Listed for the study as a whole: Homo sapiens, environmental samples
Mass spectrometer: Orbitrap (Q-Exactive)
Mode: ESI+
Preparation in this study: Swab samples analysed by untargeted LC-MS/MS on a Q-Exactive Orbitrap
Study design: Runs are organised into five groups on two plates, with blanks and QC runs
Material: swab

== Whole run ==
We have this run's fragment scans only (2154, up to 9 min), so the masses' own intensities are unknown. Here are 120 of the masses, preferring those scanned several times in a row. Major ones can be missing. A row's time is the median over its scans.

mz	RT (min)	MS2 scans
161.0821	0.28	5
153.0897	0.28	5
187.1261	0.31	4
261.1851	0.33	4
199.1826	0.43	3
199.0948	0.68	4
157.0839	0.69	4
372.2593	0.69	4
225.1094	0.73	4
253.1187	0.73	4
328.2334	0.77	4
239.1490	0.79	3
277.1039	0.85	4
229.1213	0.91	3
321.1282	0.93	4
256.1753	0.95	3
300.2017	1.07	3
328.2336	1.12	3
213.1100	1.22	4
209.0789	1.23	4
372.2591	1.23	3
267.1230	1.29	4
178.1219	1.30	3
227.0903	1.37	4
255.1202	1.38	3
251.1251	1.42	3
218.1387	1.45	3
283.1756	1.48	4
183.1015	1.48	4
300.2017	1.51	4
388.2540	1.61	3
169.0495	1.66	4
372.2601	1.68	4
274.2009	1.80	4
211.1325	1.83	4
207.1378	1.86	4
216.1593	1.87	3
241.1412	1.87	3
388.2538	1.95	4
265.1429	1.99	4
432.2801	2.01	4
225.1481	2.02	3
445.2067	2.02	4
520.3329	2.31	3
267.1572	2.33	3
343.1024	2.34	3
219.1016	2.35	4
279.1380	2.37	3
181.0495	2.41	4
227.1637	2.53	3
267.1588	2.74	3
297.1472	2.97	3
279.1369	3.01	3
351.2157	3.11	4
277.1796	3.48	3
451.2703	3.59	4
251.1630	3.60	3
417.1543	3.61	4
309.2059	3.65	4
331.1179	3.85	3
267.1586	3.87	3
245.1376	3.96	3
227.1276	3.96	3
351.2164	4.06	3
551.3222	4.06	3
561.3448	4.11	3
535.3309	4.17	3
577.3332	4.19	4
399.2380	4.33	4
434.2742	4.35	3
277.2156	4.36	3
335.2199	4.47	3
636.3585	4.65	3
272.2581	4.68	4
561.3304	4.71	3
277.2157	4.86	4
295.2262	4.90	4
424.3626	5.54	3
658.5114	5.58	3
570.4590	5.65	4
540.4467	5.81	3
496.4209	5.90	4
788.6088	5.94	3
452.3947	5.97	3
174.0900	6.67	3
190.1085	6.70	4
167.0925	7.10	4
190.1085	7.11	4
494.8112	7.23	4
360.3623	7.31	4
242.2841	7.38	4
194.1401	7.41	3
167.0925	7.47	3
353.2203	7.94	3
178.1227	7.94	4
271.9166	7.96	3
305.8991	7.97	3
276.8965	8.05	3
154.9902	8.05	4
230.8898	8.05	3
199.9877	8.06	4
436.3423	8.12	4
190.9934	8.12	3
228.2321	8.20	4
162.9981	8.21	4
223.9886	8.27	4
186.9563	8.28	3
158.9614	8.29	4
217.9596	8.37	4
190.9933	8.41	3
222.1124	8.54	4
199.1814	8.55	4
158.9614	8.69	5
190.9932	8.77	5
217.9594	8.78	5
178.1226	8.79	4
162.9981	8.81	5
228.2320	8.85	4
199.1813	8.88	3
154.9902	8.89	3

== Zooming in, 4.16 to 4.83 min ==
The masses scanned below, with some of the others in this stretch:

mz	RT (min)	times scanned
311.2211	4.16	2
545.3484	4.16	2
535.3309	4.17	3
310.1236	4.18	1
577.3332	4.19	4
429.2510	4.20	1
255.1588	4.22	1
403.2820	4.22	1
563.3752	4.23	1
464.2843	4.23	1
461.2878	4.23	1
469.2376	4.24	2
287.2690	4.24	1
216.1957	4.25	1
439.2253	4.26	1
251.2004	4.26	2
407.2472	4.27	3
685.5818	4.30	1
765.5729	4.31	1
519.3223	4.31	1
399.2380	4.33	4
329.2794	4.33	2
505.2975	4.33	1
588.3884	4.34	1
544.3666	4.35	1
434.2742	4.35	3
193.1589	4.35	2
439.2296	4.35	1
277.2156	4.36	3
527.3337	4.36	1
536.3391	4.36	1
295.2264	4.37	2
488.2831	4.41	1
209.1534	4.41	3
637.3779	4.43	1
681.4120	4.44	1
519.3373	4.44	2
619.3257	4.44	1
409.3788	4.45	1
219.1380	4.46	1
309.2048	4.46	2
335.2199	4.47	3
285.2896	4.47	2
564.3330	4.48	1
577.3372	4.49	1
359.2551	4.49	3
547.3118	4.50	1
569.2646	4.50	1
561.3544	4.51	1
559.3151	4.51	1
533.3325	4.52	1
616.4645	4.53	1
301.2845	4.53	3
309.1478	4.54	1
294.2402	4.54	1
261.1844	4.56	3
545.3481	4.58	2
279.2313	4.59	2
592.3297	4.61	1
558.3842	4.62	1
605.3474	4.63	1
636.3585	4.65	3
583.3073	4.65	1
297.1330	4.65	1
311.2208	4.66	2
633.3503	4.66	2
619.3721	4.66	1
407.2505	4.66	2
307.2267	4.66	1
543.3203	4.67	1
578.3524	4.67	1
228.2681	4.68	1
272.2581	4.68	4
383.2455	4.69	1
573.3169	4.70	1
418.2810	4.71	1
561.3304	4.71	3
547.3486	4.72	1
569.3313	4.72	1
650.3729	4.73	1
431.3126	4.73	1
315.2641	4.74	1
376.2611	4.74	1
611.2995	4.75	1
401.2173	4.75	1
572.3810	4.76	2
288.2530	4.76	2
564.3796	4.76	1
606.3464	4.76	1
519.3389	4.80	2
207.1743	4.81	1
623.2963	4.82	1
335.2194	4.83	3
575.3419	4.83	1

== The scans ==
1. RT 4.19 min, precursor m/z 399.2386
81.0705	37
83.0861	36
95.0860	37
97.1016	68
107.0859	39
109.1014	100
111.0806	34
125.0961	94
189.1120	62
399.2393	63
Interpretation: Likely formula C21H34O7 ([M+H]+, ion C21H35O7+).
Peak formulas, by exact mass: 81.0705 C6H9+ | 83.0861 C6H11+ | 95.0860 C7H11+ | 97.1016 C7H13+ | 107.0859 C8H11+ | 109.1014 C8H13+ | 111.0806 C7H11O+ | 189.1120 C9H17O4+ | 399.2393 C21H35O7+ precursor

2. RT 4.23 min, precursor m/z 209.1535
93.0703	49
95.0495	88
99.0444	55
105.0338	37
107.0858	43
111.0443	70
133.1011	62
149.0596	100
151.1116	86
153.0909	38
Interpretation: Composition C13H21O2+; not identified further.
Peak formulas, by exact mass: 93.0703 C7H9+ | 95.0495 C6H7O+ | 99.0444 C5H7O2+ | 105.0338 C7H5O+ | 107.0858 C8H11+ | 111.0443 C6H7O2+ (C7H14 lost) | 133.1011 C10H13+ (C3H8O2 lost) | 151.1116 C10H15O+ (C3H6O lost) | 153.0909 C9H13O2+ (C4H8 lost)

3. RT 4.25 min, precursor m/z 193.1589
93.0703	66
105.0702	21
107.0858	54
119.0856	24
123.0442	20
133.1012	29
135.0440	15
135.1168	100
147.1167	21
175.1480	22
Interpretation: Likely formula C13H20O ([M+H]+, ion C13H21O+).
Peak formulas, by exact mass: 93.0703 C7H9+ | 105.0702 C8H9+ (C5H12O lost) | 107.0858 C8H11+ (C5H10O lost) | 119.0856 C9H11+ (C4H10O lost) | 133.1012 C10H13+ (C3H8O lost) | 135.1168 C10H15+ (C3H6O lost) | 147.1167 C11H15+ (C2H6O lost) | 175.1480 C13H19+ (H2O lost)
Candidates for C13H20O [M+H]+, with the chance of each: Ionone, CC(=O)C=CC1C(C)=CCCC1(C)C: 0.10 | 1-(3-methyl-6-prop-1-en-2-ylcyclohex-2-en-1-yl)propan-2-one, C=C(C)C1CCC(C)=CC1CC(C)=O: 0.05 | pseudoionone, CC(=O)C=CC=C(C)CCC=C(C)C: 0.04 | none of these: 0.81

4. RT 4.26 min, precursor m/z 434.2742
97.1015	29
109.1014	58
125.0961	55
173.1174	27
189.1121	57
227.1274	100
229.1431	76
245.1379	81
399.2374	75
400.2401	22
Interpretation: Likely formula C21H36O8 ([M+NH4]+, ion C21H40NO8+).
Peak formulas, by exact mass: 97.1015 C7H13+ | 109.1014 C8H13+ | 173.1174 C9H17O3+ | 189.1121 C9H17O4+ | 227.1274 C12H19O4+ | 229.1431 C12H21O4+ | 245.1379 C12H21O5+ | 399.2374 C21H35O7+ (H2O + NH3 lost)

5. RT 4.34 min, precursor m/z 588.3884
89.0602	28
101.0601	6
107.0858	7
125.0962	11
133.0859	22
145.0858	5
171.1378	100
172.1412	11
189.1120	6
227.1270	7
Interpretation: Tentative formulas, best first: C34H54NO7+ 0.80. If C34H54NO7+: fragments: 227.1270 C12H19O4+, 189.1120 C9H17O4+, 171.1378 C10H19O2+, 145.0858 C7H13O3+, 107.0858 C8H11+, 101.0601 C5H9O2+.

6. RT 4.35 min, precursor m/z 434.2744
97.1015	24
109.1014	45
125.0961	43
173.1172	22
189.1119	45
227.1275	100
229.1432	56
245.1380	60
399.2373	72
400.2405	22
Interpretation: Likely formula C21H36O8 ([M+NH4]+, ion C21H40NO8+).
Peak formulas, by exact mass: 97.1015 C7H13+ | 109.1014 C8H13+ | 173.1172 C9H17O3+ | 189.1119 C9H17O4+ | 227.1275 C12H19O4+ | 229.1432 C12H21O4+ | 245.1380 C12H21O5+ | 399.2373 C21H35O7+ (H2O + NH3 lost)

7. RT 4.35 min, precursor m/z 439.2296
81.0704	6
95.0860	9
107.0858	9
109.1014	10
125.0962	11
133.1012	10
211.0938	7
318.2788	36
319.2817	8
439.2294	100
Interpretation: Comes out with scan 4, and the two masses fit one molecule, C21H36O8, as [M+NH4]+ there and [M+Na]+ here. The ion is then C21H36NaO8+.
Peak formulas, by exact mass: 81.0704 C6H9+ | 95.0860 C7H11+ | 107.0858 C8H11+ | 109.1014 C8H13+ | 133.1012 C10H13+ | 211.0938 C9H16NaO4+ | 439.2294 C21H36NaO8+ precursor

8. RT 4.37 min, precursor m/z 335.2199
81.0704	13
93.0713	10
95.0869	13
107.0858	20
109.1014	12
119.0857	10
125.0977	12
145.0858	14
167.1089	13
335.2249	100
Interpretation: By mass alone: 119.0857 C9H11+, 109.1014 C8H13+, 107.0858 C8H11+, 81.0704 C6H9+.

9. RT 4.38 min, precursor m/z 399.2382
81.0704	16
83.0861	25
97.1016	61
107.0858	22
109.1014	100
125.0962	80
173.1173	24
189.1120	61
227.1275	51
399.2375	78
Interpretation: Comes out with scan 4, and the two masses fit one molecule, C21H36O8, as [M+NH4]+ there and [M+H-H2O]+ here. That would make the ion C21H35O7+.
Peak formulas, by exact mass: 81.0704 C6H9+ | 83.0861 C6H11+ | 97.1016 C7H13+ | 107.0858 C8H11+ | 109.1014 C8H13+ | 173.1173 C9H17O3+ | 189.1120 C9H17O4+ | 227.1275 C12H19O4+ | 399.2375 C21H35O7+ precursor

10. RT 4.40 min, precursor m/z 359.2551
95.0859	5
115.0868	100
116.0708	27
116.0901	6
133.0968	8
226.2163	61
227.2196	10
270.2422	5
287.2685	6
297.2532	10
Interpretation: By mass alone: 133.0968 C5H13N2O2+, 116.0708 C5H10NO2+, 115.0868 C5H11N2O+. Tentative formulas, best first: C18H35N2O5+ 0.10.

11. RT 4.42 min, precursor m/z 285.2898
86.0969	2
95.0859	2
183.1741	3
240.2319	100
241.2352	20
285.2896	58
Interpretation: [M+H]+ of C17H36N2O; probably N-[3-(Dimethylamino)propyl]dodecanamide, CCCCCCCCCCCC(=O)NCCCN(C)C or a near isomer. Class: Fatty Acyls.
Peak formulas, by exact mass: 240.2319 C15H30NO+ (C2H7N lost) | 285.2896 C17H37N2O+ precursor

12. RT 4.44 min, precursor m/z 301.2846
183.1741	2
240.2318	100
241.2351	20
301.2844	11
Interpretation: [M+H]+ of C17H36N2O2; probably lauramidopropyl dimethylamine oxide, CCCCCCCCCCCC(=O)NCCC[N+](C)(C)[O-] or a near isomer. Class: Fatty Acyls.
Peak formulas, by exact mass: 240.2318 C15H30NO+ (C2H7NO lost) | 301.2844 C17H37N2O2+ precursor

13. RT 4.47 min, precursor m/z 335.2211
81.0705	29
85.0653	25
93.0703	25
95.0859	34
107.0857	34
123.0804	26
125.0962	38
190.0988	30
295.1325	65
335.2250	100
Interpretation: By mass alone: 107.0857 C8H11+, 95.0859 C7H11+, 93.0703 C7H9+, 85.0653 C5H9O+, 81.0705 C6H9+.

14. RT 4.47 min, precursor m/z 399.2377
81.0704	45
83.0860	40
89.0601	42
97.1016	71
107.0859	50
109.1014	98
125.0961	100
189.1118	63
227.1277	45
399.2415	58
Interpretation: This mass peaks at the same time as that of scan 4, and together they fit one molecule, C21H36O8, as [M+NH4]+ there and [M+H-H2O]+ here. From this scan alone: Tentative formulas, best first: C21H35O7+ 0.81. If C21H35O7+: fragments: 227.1277 C12H19O4+, 189.1118 C9H17O4+, 109.1014 C8H13+, 107.0859 C8H11+, 97.1016 C7H13+, 89.0601 C4H9O2+, 83.0860 C6H11+, 81.0704 C6H9+.

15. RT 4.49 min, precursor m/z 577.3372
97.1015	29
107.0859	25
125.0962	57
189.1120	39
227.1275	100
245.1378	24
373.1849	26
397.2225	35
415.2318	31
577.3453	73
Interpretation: By mass alone: 107.0859 C8H11+, 97.1015 C7H13+.

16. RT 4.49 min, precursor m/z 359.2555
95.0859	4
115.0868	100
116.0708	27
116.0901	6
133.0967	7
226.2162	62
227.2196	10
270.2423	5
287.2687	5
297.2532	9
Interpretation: By mass alone: 133.0967 C5H13N2O2+, 116.0708 C5H10NO2+, 115.0868 C5H11N2O+. Tentative formulas, best first: C18H35N2O5+ 0.09.

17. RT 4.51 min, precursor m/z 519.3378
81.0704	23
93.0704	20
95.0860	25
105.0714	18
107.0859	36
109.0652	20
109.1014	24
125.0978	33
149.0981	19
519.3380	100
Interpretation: By mass alone: 109.1014 C8H13+, 109.0652 C7H9O+, 107.0859 C8H11+, 95.0860 C7H11+, 93.0704 C7H9+, 81.0704 C6H9+.

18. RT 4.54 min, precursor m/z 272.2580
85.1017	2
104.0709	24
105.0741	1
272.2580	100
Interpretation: [M+H]+ of C16H33NO2; probably 2-(Dodecyldimethylammonio)acetate, CCCCCCCCCCCC[N+](C)(C)CC(=O)[O-] or a near isomer.
Peak formulas, by exact mass: 85.1017 C6H13+ | 104.0709 C4H10NO2+ | 272.2580 C16H34NO2+ precursor

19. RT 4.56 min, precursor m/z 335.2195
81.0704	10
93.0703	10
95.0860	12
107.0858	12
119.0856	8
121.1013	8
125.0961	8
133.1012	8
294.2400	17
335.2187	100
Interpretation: Composition C18H32NaO4+; not identified further.
Peak formulas, by exact mass: 81.0704 C6H9+ | 93.0703 C7H9+ | 95.0860 C7H11+ | 107.0858 C8H11+ | 119.0856 C9H11+ | 133.1012 C10H13+ | 335.2187 C18H32NaO4+ precursor

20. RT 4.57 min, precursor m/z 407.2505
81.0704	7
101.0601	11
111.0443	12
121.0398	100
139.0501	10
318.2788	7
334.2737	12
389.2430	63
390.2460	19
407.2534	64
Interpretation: By mass alone: 139.0501 C6H7N2O2+, 111.0443 C6H7O2+, 101.0601 C5H9O2+, 81.0704 C6H9+.

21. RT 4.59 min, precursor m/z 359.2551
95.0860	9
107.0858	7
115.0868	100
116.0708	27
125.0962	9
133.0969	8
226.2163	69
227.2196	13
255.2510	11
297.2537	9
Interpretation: By mass alone: 133.0969 C5H13N2O2+, 116.0708 C5H10NO2+, 115.0868 C5H11N2O+, 107.0858 C8H11+, 95.0860 C7H11+. Tentative formulas, best first: C18H35N2O5+ 0.09.

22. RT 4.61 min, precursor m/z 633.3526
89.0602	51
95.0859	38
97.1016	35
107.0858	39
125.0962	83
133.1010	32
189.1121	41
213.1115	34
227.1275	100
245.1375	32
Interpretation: Best ion formula, uncertain: C28H54N2NaO12+. Another ion of the same compound would help confirm this.
Peak formulas, by exact mass: 89.0602 C4H9O2+ | 95.0859 C7H11+ | 97.1016 C7H13+ | 107.0858 C8H11+ | 133.1010 C10H13+ | 189.1121 C9H17O4+ | 213.1115 C11H17O4+ | 227.1275 C12H19O4+ | 245.1375 C12H21O5+

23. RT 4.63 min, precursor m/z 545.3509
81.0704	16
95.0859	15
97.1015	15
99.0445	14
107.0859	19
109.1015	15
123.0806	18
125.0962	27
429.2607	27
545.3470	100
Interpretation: By mass alone: 109.1015 C8H13+, 107.0859 C8H11+, 99.0445 C5H7O2+, 97.1015 C7H13+, 95.0859 C7H11+, 81.0704 C6H9+.

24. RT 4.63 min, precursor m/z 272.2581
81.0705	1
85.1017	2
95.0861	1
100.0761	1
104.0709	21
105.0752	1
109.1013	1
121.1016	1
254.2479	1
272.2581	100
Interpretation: [M+H]+ of C16H33NO2; probably 2-(Dodecyldimethylammonio)acetate, CCCCCCCCCCCC[N+](C)(C)CC(=O)[O-] or a near isomer. Class: Carboxylic acids and derivatives.
Peak formulas, by exact mass: 81.0705 C6H9+ | 85.1017 C6H13+ | 95.0861 C7H11+ | 104.0709 C4H10NO2+ | 254.2479 C16H32NO+ (H2O lost) | 272.2581 C16H34NO2+ precursor

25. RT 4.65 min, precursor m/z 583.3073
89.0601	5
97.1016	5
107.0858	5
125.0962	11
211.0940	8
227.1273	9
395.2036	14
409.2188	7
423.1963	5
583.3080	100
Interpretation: Best ion formula, uncertain: C28H48NaO11+.
Peak formulas, by exact mass: 89.0601 C4H9O2+ | 97.1016 C7H13+ | 107.0858 C8H11+ | 211.0940 C9H16NaO4+ | 227.1273 C12H19O4+ | 395.2036 C19H32NaO7+ | 409.2188 C20H34NaO7+ | 583.3080 C28H48NaO11+ precursor

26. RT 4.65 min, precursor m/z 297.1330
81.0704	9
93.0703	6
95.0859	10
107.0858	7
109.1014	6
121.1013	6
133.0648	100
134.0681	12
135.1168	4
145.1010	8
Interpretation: Likely formula C15H20O6 ([M+H]+, ion C15H21O6+).
Peak formulas, by exact mass: 81.0704 C6H9+ | 93.0703 C7H9+ | 95.0859 C7H11+ | 107.0858 C8H11+ | 109.1014 C8H13+ | 133.0648 C9H9O+ | 135.1168 C10H15+ | 145.1010 C11H13+

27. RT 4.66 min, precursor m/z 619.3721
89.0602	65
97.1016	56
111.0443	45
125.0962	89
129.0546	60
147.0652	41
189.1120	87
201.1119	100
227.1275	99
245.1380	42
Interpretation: Best ion formula, uncertain: C31H55O12+. Another ion of the same compound would help confirm this.
Peak formulas, by exact mass: 89.0602 C4H9O2+ | 97.1016 C7H13+ | 111.0443 C6H7O2+ | 129.0546 C6H9O3+ | 147.0652 C6H11O4+ | 189.1120 C9H17O4+ | 201.1119 C10H17O4+ | 227.1275 C12H19O4+ | 245.1380 C12H21O5+

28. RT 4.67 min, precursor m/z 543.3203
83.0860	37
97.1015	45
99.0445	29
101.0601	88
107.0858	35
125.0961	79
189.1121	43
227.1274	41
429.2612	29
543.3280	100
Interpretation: By mass alone: 107.0858 C8H11+, 101.0601 C5H9O2+, 99.0445 C5H7O2+, 97.1015 C7H13+, 83.0860 C6H11+. Tentative formulas, best first: C27H48N2O7P+ 0.36.

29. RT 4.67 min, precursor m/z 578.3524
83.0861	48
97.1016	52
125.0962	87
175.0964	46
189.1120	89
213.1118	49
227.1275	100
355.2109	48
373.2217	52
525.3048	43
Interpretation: Best ion formula, uncertain: C28H52NO11+.
Peak formulas, by exact mass: 83.0861 C6H11+ | 97.1016 C7H13+ | 175.0964 C8H15O4+ | 189.1120 C9H17O4+ | 213.1118 C11H17O4+ | 227.1275 C12H19O4+ | 355.2109 C19H31O6+ | 373.2217 C19H33O7+ | 525.3048 C28H45O9+ (2 H2O + NH3 lost)

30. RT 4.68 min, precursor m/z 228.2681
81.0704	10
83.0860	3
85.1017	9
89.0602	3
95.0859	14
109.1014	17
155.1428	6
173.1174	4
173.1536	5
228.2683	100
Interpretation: Composition C15H34N+; not identified further.

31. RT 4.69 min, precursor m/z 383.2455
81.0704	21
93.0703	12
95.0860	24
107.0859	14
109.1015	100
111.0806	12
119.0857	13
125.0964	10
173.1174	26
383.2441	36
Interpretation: Best ion formula, uncertain: C21H35O6+.
Peak formulas, by exact mass: 81.0704 C6H9+ | 93.0703 C7H9+ | 95.0860 C7H11+ | 107.0859 C8H11+ | 109.1015 C8H13+ | 111.0806 C7H11O+ | 119.0857 C9H11+ | 173.1174 C9H17O3+ | 383.2441 C21H35O6+ precursor

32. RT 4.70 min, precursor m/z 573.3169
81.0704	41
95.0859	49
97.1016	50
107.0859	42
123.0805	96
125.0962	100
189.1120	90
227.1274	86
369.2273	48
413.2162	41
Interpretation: By mass alone: 107.0859 C8H11+, 97.1016 C7H13+, 95.0859 C7H11+, 81.0704 C6H9+. Tentative formulas, best first: C31H45N2O8+ 0.25.

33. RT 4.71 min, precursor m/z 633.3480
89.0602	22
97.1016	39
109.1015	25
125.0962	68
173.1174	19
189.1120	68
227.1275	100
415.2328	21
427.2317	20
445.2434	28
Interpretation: Best ion formula, uncertain: C31H53O13+. Another ion of the same compound would help confirm this.
Peak formulas, by exact mass: 89.0602 C4H9O2+ | 97.1016 C7H13+ | 109.1015 C8H13+ | 173.1174 C9H17O3+ | 189.1120 C9H17O4+ | 227.1275 C12H19O4+ | 415.2328 C21H35O8+ | 427.2317 C22H35O8+ | 445.2434 C22H37O9+

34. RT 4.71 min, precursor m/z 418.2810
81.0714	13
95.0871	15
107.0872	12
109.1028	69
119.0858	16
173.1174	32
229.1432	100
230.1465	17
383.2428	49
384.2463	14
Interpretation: Best ion formula, uncertain: C21H40NO7+. Another ion of the same compound would help confirm this.
Peak formulas, by exact mass: 119.0858 C9H11+ | 173.1174 C9H17O3+ | 229.1432 C12H21O4+ | 383.2428 C21H35O6+ (H2O + NH3 lost)

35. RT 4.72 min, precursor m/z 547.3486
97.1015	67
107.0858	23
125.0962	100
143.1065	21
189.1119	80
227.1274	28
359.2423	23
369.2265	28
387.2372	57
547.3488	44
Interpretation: Likely formula C28H50O10 ([M+H]+, ion C28H51O10+).
Peak formulas, by exact mass: 97.1015 C7H13+ | 107.0858 C8H11+ | 143.1065 C8H15O2+ | 189.1119 C9H17O4+ | 227.1274 C12H19O4+ | 359.2423 C19H35O6+ | 369.2265 C20H33O6+ | 387.2372 C20H35O7+ | 547.3488 C28H51O10+ precursor

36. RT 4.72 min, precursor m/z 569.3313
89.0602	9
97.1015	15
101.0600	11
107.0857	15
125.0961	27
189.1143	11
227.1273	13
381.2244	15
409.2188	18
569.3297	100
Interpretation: Appears at about the same time as scan 35, and together they fit one molecule, C28H50O10, as [M+H]+ there and [M+Na]+ here. So this ion is probably C28H50NaO10+.
Peak formulas, by exact mass: 89.0602 C4H9O2+ | 97.1015 C7H13+ | 101.0600 C5H9O2+ | 107.0857 C8H11+ | 227.1273 C12H19O4+ | 381.2244 C19H34NaO6+ | 409.2188 C20H34NaO7+ | 569.3297 C28H50NaO10+ precursor

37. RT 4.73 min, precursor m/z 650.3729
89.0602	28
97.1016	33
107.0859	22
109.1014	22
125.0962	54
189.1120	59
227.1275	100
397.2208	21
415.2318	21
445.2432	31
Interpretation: Best ion formula, uncertain: C31H56NO13+.
Peak formulas, by exact mass: 89.0602 C4H9O2+ | 97.1016 C7H13+ | 107.0859 C8H11+ | 109.1014 C8H13+ | 189.1120 C9H17O4+ | 227.1275 C12H19O4+ | 397.2208 C21H33O7+ | 415.2318 C21H35O8+ | 445.2432 C22H37O9+

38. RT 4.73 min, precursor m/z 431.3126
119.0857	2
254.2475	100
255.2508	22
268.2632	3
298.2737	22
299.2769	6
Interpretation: Best ion formula, uncertain: C22H43N2O6+. This scan alone may not settle the call.
Peak formulas, by exact mass: 254.2475 C16H32NO+ | 298.2737 C18H36NO2+
Candidates for C22H42N2O6 [M+H]+, with the chance of each: CCCCCCCCCCCCCC(=O)N(CCO)CCN(CC(=O)O)CC(=O)O: 0.29 | none of these: 0.71

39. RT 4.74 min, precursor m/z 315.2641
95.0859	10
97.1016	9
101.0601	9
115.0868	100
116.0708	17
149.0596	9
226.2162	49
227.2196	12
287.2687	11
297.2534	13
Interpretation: Likely formula C17H34N2O3 ([M+H]+, ion C17H35N2O3+).
Peak formulas, by exact mass: 95.0859 C7H11+ | 97.1016 C7H13+ | 101.0601 C5H9O2+ | 115.0868 C5H11N2O+ | 116.0708 C5H10NO2+ | 149.0596 C9H9O2+ | 226.2162 C14H28NO+ (C3H7NO2 lost) | 287.2687 C16H35N2O2+ (CO lost) | 297.2534 C17H33N2O2+ (H2O lost)

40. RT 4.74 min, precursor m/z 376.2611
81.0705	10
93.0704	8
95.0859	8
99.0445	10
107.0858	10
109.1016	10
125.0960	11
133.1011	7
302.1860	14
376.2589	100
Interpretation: Tentatively CC(C)(C)C(=O)Nc1cc(NC(=O)C(C)(C)C)cc(NC(=O)C(C)(C)C)c1 (C21H33N3O3, [M+H]+). This scan alone may not settle the call.
Peak formulas, by exact mass: 81.0705 C6H9+ | 93.0704 C7H9+ | 95.0859 C7H11+ | 99.0445 C5H7O2+ | 107.0858 C8H11+ | 109.1016 C8H13+ | 133.1011 C10H13+ | 302.1860 C17H24N3O2+ (C4H10O lost) | 376.2589 C21H34N3O3+ precursor
Candidates for C21H33N3O3 [M+H]+, with the chance of each: CC(C)(C)C(=O)Nc1cc(NC(=O)C(C)(C)C)cc(NC(=O)C(C)(C)C)c1: 0.55 | N-[3,5-bis(2-methylbutanoylamino)phenyl]-2-methylbutanamide, CCC(C)C(=O)Nc1cc(NC(=O)C(C)CC)cc(NC(=O)C(C)CC)c1: 0.03 | none of these: 0.42

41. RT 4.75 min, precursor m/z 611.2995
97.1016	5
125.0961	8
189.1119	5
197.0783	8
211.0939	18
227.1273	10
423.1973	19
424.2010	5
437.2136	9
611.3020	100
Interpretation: Best ion formula, uncertain: C29H48NaO12+.
Peak formulas, by exact mass: 97.1016 C7H13+ | 189.1119 C9H17O4+ | 197.0783 C8H14NaO4+ | 211.0939 C9H16NaO4+ | 227.1273 C12H19O4+ | 423.1973 C20H32NaO8+ | 437.2136 C21H34NaO8+ | 611.3020 C29H48NaO12+ precursor

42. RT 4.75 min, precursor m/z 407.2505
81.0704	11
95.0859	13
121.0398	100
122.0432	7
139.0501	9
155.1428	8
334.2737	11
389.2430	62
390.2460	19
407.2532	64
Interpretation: By mass alone: 139.0501 C6H7N2O2+, 95.0859 C7H11+, 81.0704 C6H9+. Tentative formulas, best first: C20H36N2NaO5+ 0.08.

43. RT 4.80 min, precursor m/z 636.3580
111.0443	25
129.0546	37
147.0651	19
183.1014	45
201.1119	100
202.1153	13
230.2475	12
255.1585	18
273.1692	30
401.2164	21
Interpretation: Best ion formula, uncertain: C30H54NO13+.
Peak formulas, by exact mass: 111.0443 C6H7O2+ | 129.0546 C6H9O3+ | 147.0651 C6H11O4+ | 183.1014 C10H15O3+ | 201.1119 C10H17O4+ | 230.2475 C14H32NO+ | 255.1585 C14H23O4+ | 273.1692 C14H25O5+ | 401.2164 C20H33O8+

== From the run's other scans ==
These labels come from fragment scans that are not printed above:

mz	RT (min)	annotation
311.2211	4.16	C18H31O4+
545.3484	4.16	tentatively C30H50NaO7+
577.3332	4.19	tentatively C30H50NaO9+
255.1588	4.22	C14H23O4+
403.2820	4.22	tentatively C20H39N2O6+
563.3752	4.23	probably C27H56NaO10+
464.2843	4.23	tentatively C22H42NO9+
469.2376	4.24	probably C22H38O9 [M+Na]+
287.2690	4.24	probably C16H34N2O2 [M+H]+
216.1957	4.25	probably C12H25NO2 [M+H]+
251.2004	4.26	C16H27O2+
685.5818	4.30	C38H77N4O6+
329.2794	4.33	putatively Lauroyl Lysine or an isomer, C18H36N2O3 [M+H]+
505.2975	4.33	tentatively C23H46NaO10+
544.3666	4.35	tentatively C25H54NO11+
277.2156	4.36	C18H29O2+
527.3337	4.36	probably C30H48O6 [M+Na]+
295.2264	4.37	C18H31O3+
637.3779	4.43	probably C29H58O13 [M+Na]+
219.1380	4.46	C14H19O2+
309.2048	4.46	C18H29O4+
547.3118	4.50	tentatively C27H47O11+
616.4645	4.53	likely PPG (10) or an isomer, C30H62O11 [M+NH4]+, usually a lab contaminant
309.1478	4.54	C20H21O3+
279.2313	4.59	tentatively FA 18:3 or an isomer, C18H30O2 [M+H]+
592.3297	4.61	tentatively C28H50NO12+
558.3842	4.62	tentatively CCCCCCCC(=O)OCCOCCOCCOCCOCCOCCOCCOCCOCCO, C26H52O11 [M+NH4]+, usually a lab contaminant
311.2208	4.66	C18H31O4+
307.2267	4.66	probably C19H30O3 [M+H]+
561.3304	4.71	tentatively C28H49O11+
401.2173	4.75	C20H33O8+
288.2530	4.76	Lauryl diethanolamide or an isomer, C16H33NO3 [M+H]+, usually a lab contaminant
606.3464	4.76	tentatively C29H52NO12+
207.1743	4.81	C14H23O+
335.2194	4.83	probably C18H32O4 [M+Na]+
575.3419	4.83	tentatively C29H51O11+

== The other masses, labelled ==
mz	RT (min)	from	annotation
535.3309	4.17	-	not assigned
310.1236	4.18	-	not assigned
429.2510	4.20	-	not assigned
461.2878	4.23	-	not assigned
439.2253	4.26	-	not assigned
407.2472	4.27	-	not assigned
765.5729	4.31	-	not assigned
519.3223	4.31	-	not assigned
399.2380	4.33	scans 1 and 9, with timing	probably [M+H-H2O]+ of the molecule that gives 434.2742 (C21H36O8)
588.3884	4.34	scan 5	not assigned
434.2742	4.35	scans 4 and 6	probably C21H36O8 [M+NH4]+
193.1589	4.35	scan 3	probably C13H20O [M+H]+
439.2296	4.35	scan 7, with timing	probably [M+Na]+ of the molecule that gives 434.2742 (C21H36O8)
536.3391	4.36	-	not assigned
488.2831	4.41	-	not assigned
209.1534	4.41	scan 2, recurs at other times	C13H21O2+ (perhaps background, or a peak's tail)
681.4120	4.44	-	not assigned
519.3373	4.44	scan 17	not assigned
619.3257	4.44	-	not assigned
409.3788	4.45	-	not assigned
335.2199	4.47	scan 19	C18H32NaO4+
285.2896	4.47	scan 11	likely N-[3-(Dimethylamino)propyl]dodecanamide or an isomer, C17H36N2O [M+H]+, usually a lab contaminant
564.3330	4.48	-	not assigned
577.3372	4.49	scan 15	not assigned
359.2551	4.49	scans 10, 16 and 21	not assigned
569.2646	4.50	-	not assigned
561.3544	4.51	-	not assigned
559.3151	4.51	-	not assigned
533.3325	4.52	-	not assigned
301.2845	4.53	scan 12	likely lauramidopropyl dimethylamine oxide or an isomer, C17H36N2O2 [M+H]+, usually a lab contaminant
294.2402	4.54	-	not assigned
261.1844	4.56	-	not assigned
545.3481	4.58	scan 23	not assigned
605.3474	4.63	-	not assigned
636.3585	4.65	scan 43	tentatively C30H54NO13+
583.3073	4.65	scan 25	tentatively C28H48NaO11+
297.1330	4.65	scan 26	probably C15H20O6 [M+H]+
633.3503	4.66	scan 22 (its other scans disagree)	tentatively C28H54N2NaO12+
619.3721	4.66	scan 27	tentatively C31H55O12+
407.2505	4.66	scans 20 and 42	not assigned
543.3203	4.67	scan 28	not assigned
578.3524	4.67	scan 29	tentatively C28H52NO11+
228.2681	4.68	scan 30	probably C15H34N+
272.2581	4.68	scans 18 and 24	likely 2-(Dodecyldimethylammonio)acetate or an isomer, C16H33NO2 [M+H]+, usually a lab contaminant
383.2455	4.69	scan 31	tentatively C21H35O6+
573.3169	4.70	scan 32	not assigned
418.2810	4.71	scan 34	tentatively C21H40NO7+
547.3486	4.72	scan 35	probably C28H50O10 [M+H]+
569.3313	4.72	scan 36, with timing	probably [M+Na]+ of the molecule that gives 547.3486 (C28H50O10)
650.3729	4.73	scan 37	tentatively C31H56NO13+
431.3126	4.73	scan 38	tentatively C22H43N2O6+
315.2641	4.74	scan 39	probably C17H34N2O3 [M+H]+
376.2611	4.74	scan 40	tentatively CC(C)(C)C(=O)Nc1cc(NC(=O)C(C)(C)C)cc(NC(=O)C(C)(C)C)c1, C21H33N3O3 [M+H]+, usually a lab contaminant
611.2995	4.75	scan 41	tentatively C29H48NaO12+
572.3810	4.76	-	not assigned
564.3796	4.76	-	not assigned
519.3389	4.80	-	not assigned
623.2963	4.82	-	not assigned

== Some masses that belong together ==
- At 4.35 min, 3 masses probably come from one molecule, C21H36O8: 434.2742 [M+NH4]+, 439.2296 [M+Na]+ and 399.2380 [M+H-H2O]+.
- At 4.72 min, 2 masses probably come from one molecule, C28H50O10: 547.3486 [M+H]+ and 569.3313 [M+Na]+.